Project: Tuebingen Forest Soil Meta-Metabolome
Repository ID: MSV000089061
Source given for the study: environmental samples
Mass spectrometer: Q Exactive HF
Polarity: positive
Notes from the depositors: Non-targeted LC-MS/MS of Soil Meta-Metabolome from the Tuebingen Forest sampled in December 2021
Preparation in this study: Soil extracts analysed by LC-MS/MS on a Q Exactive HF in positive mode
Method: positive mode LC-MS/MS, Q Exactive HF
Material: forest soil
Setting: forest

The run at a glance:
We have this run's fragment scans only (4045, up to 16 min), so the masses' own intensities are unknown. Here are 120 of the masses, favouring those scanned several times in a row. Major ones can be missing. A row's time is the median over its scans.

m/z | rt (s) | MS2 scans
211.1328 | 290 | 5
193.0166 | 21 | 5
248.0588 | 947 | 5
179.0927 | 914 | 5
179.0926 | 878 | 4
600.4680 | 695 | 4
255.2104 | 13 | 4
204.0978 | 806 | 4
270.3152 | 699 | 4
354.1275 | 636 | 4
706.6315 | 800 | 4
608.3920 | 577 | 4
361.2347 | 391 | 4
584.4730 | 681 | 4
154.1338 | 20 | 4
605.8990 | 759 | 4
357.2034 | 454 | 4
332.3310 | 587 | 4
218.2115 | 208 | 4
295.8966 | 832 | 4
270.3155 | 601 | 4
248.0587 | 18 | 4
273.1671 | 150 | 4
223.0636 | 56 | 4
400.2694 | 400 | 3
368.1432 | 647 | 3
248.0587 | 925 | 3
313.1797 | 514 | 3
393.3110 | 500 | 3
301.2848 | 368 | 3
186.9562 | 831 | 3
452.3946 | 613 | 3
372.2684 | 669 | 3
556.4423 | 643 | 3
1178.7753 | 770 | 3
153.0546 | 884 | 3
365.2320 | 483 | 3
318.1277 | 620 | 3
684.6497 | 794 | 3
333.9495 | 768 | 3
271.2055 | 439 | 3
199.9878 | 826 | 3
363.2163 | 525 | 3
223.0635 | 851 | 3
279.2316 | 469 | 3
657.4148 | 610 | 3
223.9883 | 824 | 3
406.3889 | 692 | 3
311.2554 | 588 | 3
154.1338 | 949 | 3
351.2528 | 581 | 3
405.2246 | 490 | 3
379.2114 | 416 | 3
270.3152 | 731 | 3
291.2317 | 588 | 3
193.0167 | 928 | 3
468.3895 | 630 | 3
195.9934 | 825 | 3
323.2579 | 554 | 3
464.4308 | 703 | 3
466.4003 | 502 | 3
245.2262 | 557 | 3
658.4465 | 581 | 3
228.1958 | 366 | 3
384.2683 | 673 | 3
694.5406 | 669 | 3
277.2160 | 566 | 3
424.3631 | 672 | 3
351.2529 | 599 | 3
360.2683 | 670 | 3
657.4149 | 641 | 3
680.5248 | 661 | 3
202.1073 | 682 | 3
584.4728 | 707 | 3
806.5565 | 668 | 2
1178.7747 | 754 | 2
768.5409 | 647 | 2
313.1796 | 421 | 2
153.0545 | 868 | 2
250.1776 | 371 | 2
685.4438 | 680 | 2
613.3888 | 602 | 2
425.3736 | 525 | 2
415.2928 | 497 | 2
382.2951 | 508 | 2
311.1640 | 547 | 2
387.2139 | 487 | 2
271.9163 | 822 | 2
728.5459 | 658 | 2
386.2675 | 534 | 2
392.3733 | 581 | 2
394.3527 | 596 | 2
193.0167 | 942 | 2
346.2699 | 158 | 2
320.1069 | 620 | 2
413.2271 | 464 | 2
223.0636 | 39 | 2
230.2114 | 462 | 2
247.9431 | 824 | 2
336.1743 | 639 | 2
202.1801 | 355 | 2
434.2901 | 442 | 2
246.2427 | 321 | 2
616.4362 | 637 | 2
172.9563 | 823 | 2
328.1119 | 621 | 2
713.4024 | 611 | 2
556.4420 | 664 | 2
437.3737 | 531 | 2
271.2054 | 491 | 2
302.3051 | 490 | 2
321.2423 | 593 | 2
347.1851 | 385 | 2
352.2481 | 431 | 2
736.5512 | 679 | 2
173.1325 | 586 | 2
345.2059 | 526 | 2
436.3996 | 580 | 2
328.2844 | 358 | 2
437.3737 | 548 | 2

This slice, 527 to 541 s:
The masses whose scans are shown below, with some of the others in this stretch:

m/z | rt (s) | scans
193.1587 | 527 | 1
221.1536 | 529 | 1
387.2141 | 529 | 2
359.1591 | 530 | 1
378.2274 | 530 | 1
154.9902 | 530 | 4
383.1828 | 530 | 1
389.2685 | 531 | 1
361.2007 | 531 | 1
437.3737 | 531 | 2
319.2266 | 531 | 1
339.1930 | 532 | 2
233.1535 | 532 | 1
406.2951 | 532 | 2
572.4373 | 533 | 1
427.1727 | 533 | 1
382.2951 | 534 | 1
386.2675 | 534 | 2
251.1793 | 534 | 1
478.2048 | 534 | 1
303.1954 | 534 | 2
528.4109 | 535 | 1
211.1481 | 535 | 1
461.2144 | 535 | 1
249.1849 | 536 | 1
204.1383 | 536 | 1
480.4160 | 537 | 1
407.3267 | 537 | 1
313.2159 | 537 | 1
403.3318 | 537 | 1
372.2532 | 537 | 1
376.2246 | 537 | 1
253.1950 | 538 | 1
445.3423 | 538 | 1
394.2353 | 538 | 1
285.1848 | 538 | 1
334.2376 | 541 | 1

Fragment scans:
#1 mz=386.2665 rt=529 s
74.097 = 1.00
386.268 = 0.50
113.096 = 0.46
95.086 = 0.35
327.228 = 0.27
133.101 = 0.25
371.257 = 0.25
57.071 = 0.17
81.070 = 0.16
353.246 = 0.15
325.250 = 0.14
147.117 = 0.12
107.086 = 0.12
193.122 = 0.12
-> Small ions: 147.117 C11H15+, 113.096 C7H13O+, 107.086 C8H11+, 95.086 C7H11+, 81.070 C6H9+.

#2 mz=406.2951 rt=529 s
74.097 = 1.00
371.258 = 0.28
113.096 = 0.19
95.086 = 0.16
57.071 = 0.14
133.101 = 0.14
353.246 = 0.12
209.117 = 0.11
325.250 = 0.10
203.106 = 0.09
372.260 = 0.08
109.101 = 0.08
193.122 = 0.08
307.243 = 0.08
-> Tentative composition C24H40NO4+. Class: Steroids and steroid derivatives.
Assigned peaks:
57.071 = C4H9+
95.086 = C7H11+
109.101 = C8H13+
113.096 = C7H13O+
193.122 = C12H17O2+
203.106 = C13H15O2+
209.117 = C12H17O3+
307.243 = C23H31+
371.258 = C24H35O3+

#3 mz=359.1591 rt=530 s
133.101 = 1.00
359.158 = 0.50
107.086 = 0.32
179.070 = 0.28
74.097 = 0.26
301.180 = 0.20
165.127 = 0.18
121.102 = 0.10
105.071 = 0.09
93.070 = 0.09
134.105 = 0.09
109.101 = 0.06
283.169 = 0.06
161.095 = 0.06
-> Small ions: 109.101 C8H13+, 107.086 C8H11+, 93.070 C7H9+, 74.097 C4H12N+.

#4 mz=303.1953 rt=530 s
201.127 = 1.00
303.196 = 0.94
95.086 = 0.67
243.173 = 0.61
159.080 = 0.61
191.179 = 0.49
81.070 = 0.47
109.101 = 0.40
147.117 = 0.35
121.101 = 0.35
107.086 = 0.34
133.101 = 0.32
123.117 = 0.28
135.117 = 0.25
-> The ion is C19H27O3+.
Assigned peaks:
81.070 = C6H9+
95.086 = C7H11+
107.086 = C8H11+
109.101 = C8H13+
123.117 = C9H15+
135.117 = C10H15+
147.117 = C11H15+
159.080 = C11H11O+
191.179 = C14H23+
201.127 = C14H17O+
303.196 = C19H27O3+ (precursor)

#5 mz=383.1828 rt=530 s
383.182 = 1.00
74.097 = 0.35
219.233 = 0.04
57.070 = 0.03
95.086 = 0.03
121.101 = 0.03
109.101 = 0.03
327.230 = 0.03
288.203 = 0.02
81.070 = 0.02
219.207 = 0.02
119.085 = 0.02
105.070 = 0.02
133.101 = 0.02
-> Tentative composition C21H28NaO5+.

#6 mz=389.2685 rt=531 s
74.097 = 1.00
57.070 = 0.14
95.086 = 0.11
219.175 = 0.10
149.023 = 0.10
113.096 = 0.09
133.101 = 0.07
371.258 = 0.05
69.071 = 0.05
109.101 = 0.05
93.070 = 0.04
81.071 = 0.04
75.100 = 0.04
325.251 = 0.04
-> Tentative composition C24H37O4+. Some main peaks are unassigned, so the spectrum may be mixed.

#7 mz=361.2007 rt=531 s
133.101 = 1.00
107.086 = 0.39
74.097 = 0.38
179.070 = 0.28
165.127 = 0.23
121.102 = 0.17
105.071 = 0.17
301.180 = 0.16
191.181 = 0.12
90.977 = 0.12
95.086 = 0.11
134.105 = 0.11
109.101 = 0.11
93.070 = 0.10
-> Ion C21H29O5+, likely [M+H]+ of C21H28O5; structure open.
Assigned peaks:
93.070 = C7H9+
95.086 = C7H11+
105.071 = C8H9+
107.086 = C8H11+
109.101 = C8H13+
165.127 = C11H17O+
179.070 = C10H11O3+
301.180 = C19H25O3+

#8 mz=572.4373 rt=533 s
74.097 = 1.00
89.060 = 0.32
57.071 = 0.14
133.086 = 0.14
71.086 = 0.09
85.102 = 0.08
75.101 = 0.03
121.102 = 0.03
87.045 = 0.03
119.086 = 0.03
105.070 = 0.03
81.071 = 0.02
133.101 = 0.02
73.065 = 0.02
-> The ion is C28H62NO10+. Class: Organooxygen compounds.
Assigned peaks:
57.071 = C4H9+
71.086 = C5H11+
85.102 = C6H13+
89.060 = C4H9O2+

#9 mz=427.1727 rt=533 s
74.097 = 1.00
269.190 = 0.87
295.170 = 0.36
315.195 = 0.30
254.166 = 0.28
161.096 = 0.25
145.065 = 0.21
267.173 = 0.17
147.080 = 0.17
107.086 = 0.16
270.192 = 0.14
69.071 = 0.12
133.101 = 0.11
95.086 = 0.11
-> Tentative composition C22H28NaO7+. Another ion of the same compound would help confirm this.
Assigned peaks:
69.071 = C5H9+
95.086 = C7H11+
107.086 = C8H11+
145.065 = C10H9O+
147.080 = C10H11O+
161.096 = C11H13O+
254.166 = C18H22O+•
269.190 = C19H25O+
295.170 = C20H23O2+
315.195 = C20H27O3+

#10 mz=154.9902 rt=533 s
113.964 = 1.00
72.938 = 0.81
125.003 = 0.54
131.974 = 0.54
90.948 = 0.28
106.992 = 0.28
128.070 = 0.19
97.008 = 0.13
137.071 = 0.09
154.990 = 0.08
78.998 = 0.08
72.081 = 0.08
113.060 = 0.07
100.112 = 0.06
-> Probably not a sample metabolite as such: iron adduct ion, FeC4H7N2O+.

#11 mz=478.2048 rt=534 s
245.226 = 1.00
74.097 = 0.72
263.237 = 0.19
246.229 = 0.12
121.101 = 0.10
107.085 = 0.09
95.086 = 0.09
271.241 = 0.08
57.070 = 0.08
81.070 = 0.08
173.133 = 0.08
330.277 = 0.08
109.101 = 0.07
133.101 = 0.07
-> Small ions: 173.133 C13H17+, 109.101 C8H13+, 107.085 C8H11+, 95.086 C7H11+, 81.070 C6H9+, 74.097 C4H12N+, 57.070 C4H9+.

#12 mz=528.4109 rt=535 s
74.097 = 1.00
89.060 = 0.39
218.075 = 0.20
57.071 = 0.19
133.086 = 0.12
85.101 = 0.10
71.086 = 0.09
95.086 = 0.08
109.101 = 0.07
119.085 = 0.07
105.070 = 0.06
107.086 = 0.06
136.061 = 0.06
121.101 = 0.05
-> The ion is C26H58NO9+. Class: Organooxygen compounds. A better scan would help confirm this.
Assigned peaks:
57.071 = C4H9+
71.086 = C5H11+
85.101 = C6H13+
89.060 = C4H9O2+
95.086 = C7H11+
105.070 = C8H9+
107.086 = C8H11+
109.101 = C8H13+
119.085 = C9H11+

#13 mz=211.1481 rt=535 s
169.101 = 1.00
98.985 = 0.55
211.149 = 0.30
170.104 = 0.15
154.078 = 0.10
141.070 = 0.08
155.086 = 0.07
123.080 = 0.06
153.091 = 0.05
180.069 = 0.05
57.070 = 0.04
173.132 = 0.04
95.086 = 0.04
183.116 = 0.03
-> Tentative composition C16H19+.
Assigned peaks:
57.070 = C4H9+
95.086 = C7H11+
141.070 = C11H9+
155.086 = C12H11+
169.101 = C13H13+
173.132 = C13H17+
211.149 = C16H19+ (precursor)

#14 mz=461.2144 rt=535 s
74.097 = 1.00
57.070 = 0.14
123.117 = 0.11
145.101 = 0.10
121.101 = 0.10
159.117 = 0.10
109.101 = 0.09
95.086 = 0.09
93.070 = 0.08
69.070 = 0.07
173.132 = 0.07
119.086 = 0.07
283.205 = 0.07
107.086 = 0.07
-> Small ions: 159.117 C12H15+, 119.086 C9H11+, 109.101 C8H13+, 107.086 C8H11+, 95.086 C7H11+, 93.070 C7H9+, 69.070 C5H9+.

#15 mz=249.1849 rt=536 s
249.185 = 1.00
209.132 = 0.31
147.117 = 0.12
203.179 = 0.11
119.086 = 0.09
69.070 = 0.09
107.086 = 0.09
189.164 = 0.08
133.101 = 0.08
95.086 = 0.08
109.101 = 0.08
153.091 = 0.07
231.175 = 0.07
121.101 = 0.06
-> Ion C16H25O2+, likely [M+H]+ of C16H24O2; structure open.
Assigned peaks:
69.070 = C5H9+
95.086 = C7H11+
107.086 = C8H11+
109.101 = C8H13+
119.086 = C9H11+
147.117 = C11H15+
153.091 = C9H13O2+
189.164 = C14H21+
203.179 = C15H23+
231.175 = C16H23O+
249.185 = C16H25O2+ (precursor)

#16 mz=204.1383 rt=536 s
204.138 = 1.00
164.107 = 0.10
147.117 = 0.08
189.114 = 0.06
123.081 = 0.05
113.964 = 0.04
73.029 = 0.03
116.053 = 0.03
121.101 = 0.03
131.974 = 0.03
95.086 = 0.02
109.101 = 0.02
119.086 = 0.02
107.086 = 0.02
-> The ion is C13H18NO+.
Assigned peaks:
95.086 = C7H11+
107.086 = C8H11+
109.101 = C8H13+
119.086 = C9H11+
123.081 = C8H11O+
147.117 = C11H15+
164.107 = C10H14NO+
189.114 = C12H15NO+•
204.138 = C13H18NO+ (precursor)

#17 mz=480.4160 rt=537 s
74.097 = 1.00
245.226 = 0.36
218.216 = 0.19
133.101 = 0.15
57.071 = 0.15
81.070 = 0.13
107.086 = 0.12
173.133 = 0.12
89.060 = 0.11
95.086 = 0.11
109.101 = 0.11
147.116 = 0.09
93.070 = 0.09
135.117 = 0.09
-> Small ions: 173.133 C13H17+, 135.117 C10H15+, 109.101 C8H13+, 107.086 C8H11+, 95.086 C7H11+, 93.070 C7H9+, 89.060 C4H9O2+, 81.070 C6H9+.

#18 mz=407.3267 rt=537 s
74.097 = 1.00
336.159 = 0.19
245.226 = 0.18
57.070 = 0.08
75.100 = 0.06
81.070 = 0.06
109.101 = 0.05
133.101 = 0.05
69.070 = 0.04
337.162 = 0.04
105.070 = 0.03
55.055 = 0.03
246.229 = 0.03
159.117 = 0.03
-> Tentative composition C24H43N2O3+. Another ion of the same compound would help confirm this.
Assigned peaks:
57.070 = C4H9+
74.097 = C4H12N+
81.070 = C6H9+
109.101 = C8H13+
245.226 = C18H29+

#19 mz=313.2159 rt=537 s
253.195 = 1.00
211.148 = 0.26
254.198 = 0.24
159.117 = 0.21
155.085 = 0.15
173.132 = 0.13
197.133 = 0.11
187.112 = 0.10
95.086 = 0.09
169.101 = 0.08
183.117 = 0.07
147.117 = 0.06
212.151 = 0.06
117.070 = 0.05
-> The ion is C21H29O2+.
Assigned peaks:
95.086 = C7H11+
117.070 = C9H9+
147.117 = C11H15+
155.085 = C12H11+
159.117 = C12H15+
169.101 = C13H13+
173.132 = C13H17+
183.117 = C14H15+
187.112 = C13H15O+
197.133 = C15H17+
211.148 = C16H19+
253.195 = C19H25+

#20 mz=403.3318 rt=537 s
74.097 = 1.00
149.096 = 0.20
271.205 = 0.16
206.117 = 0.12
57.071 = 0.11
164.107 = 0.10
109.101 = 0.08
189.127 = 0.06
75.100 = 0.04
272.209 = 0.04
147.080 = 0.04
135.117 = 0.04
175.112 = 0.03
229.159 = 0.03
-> Tentative composition C25H43N2O2+.
Assigned peaks:
57.071 = C4H9+
74.097 = C4H12N+
109.101 = C8H13+
149.096 = C10H13O+
164.107 = C10H14NO+
189.127 = C13H17O+
206.117 = C12H16NO2+
271.205 = C19H27O+

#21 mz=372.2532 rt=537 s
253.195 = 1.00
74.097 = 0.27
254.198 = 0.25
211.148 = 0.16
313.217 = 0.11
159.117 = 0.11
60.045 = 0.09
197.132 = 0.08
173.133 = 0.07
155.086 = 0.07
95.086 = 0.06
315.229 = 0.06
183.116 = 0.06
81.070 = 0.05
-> Ion C23H34NO3+, likely [M+H]+ of C23H33NO3; structure open. Class: Prenol lipids.
Candidates for C23H33NO3 [M+H]+, with the chance of each:
COC(=O)C1(C)CCCC2(C)c3ccc(C(C)C)cc3C(NC(C)=O)CC12 (in silico) (12%)
something else (88%)
Assigned peaks:
60.045 = C2H6NO+
74.097 = C4H12N+
81.070 = C6H9+
95.086 = C7H11+
155.086 = C12H11+
159.117 = C12H15+
173.133 = C13H17+
183.116 = C14H15+
197.132 = C15H17+
211.148 = C16H19+
253.195 = C19H25+
313.217 = C21H29O2+

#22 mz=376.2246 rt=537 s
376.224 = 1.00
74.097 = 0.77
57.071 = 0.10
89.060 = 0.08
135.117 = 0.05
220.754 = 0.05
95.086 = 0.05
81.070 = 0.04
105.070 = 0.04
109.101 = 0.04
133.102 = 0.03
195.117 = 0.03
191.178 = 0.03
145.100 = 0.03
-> Tentative composition C20H35KNO3+. Another ion of the same compound would help confirm this.
Assigned peaks:
57.071 = C4H9+
74.097 = C4H12N+
81.070 = C6H9+
95.086 = C7H11+
105.070 = C8H9+
109.101 = C8H13+
135.117 = C10H15+
195.117 = C15H15+
376.224 = C20H35KNO3+ (precursor)

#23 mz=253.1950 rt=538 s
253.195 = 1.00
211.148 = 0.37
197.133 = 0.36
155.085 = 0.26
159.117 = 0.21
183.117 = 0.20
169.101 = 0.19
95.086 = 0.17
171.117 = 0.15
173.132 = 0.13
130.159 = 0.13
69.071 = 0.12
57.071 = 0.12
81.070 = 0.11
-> The ion is C19H25+.
Assigned peaks:
57.071 = C4H9+
69.071 = C5H9+
81.070 = C6H9+
95.086 = C7H11+
155.085 = C12H11+
159.117 = C12H15+
169.101 = C13H13+
171.117 = C13H15+
173.132 = C13H17+
183.117 = C14H15+
197.133 = C15H17+
211.148 = C16H19+
253.195 = C19H25+ (precursor)

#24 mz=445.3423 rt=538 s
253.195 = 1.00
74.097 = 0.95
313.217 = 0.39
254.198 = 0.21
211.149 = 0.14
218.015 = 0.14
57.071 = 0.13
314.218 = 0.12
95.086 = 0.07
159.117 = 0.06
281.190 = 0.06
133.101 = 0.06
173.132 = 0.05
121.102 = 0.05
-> Small ions: 159.117 C12H15+, 95.086 C7H11+.

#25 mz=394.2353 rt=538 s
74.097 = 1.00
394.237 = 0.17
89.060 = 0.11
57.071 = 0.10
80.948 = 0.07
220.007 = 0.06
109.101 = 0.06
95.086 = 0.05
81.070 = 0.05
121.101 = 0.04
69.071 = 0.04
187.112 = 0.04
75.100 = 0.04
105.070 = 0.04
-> Comes out with scan 21, and together they fit one molecule, C23H33NO3, as [M+H]+ there and [M+Na]+ here. The ion is then C23H33NNaO3+.
Assigned peaks:
57.071 = C4H9+
69.071 = C5H9+
74.097 = C4H12N+
81.070 = C6H9+
95.086 = C7H11+
109.101 = C8H13+
187.112 = C13H15O+
394.237 = C23H33NNaO3+ (precursor)

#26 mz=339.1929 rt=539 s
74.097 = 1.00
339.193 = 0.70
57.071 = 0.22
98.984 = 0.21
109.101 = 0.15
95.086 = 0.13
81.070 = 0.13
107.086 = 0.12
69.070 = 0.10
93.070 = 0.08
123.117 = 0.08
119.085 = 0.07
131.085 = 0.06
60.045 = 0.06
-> Tentative composition C20H28NaO3+.
Candidates for C20H28O3 [M+Na]+, with the chance of each:
Trazeolide, Cc1cc2c(cc1C(=O)CCC(=O)O)C(C(C)C)C(C)C2(C)C (10%)
Pisiferic acid, CC(C)c1cc2c(cc1O)C1(C(=O)O)CCCC(C)(C)C1CC2 (10%)
CC(C)(O)c1ccc2c(c1)CCC1C(C)(C(=O)O)CCCC21C (6%)
something else (74%)
Assigned peaks:
57.071 = C4H9+
69.070 = C5H9+
81.070 = C6H9+
93.070 = C7H9+
95.086 = C7H11+
107.086 = C8H11+
109.101 = C8H13+
119.085 = C9H11+
123.117 = C9H15+
131.085 = C10H11+
339.193 = C20H28NaO3+ (precursor)

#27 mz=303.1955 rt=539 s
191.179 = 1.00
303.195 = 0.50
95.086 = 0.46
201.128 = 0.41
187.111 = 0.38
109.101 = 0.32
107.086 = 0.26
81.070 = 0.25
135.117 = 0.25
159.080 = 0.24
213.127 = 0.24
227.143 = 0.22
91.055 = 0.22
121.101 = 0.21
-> The ion is C19H27O3+.
Assigned peaks:
81.070 = C6H9+
91.055 = C7H7+
95.086 = C7H11+
107.086 = C8H11+
109.101 = C8H13+
135.117 = C10H15+
159.080 = C11H11O+
187.111 = C13H15O+
191.179 = C14H23+
201.128 = C14H17O+
213.127 = C15H17O+
227.143 = C16H19O+
303.195 = C19H27O3+ (precursor)

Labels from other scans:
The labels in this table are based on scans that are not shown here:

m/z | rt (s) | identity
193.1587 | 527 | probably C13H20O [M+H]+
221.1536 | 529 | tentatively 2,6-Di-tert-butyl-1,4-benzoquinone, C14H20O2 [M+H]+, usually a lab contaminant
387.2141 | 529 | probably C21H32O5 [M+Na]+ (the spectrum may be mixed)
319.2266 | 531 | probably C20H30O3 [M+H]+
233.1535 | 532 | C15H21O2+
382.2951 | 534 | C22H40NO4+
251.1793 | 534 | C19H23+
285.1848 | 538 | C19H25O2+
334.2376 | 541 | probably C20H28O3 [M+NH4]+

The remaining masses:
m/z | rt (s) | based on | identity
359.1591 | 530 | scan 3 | no label
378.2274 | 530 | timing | probably [M+NH4]+ of the molecule that gives 361.2007 (C21H28O5)
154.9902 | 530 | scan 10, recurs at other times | probably an iron adduct ion (perhaps background, or a peak's tail)
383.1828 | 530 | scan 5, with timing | probably [M+Na]+ of the molecule that gives 361.2007 (C21H28O5)
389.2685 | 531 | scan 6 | tentatively C24H37O4+ (the spectrum may be mixed)
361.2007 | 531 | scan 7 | probably C21H28O5 [M+H]+
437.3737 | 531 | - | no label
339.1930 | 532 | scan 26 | tentatively C20H28NaO3+
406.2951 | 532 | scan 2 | tentatively C24H40NO4+
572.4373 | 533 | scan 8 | C28H62NO10+
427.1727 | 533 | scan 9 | tentatively C22H28NaO7+
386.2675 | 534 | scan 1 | no label
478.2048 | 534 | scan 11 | no label
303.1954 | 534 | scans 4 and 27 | C19H27O3+
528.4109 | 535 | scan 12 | probably C26H58NO9+
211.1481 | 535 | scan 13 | tentatively C16H19+
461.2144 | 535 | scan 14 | no label
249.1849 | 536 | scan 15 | probably C16H24O2 [M+H]+
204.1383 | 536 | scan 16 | C13H18NO+
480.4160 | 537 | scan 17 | no label
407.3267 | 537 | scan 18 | tentatively C24H43N2O3+
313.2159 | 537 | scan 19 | C21H29O2+
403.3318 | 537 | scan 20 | tentatively C25H43N2O2+
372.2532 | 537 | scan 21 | probably C23H33NO3 [M+H]+
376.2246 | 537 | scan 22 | tentatively C20H35KNO3+
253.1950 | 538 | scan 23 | C19H25+
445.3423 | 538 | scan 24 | no label
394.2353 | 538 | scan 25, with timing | probably [M+Na]+ of the molecule that gives 372.2532 (C23H33NO3)

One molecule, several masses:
- At 531 s, 3 masses probably come from one molecule, C21H28O5: 361.2007 [M+H]+, 383.1828 [M+Na]+ and 378.2274 [M+NH4]+.
- At 537 s, 2 masses probably come from one molecule, C23H33NO3: 372.2532 [M+H]+ and 394.2353 [M+Na]+.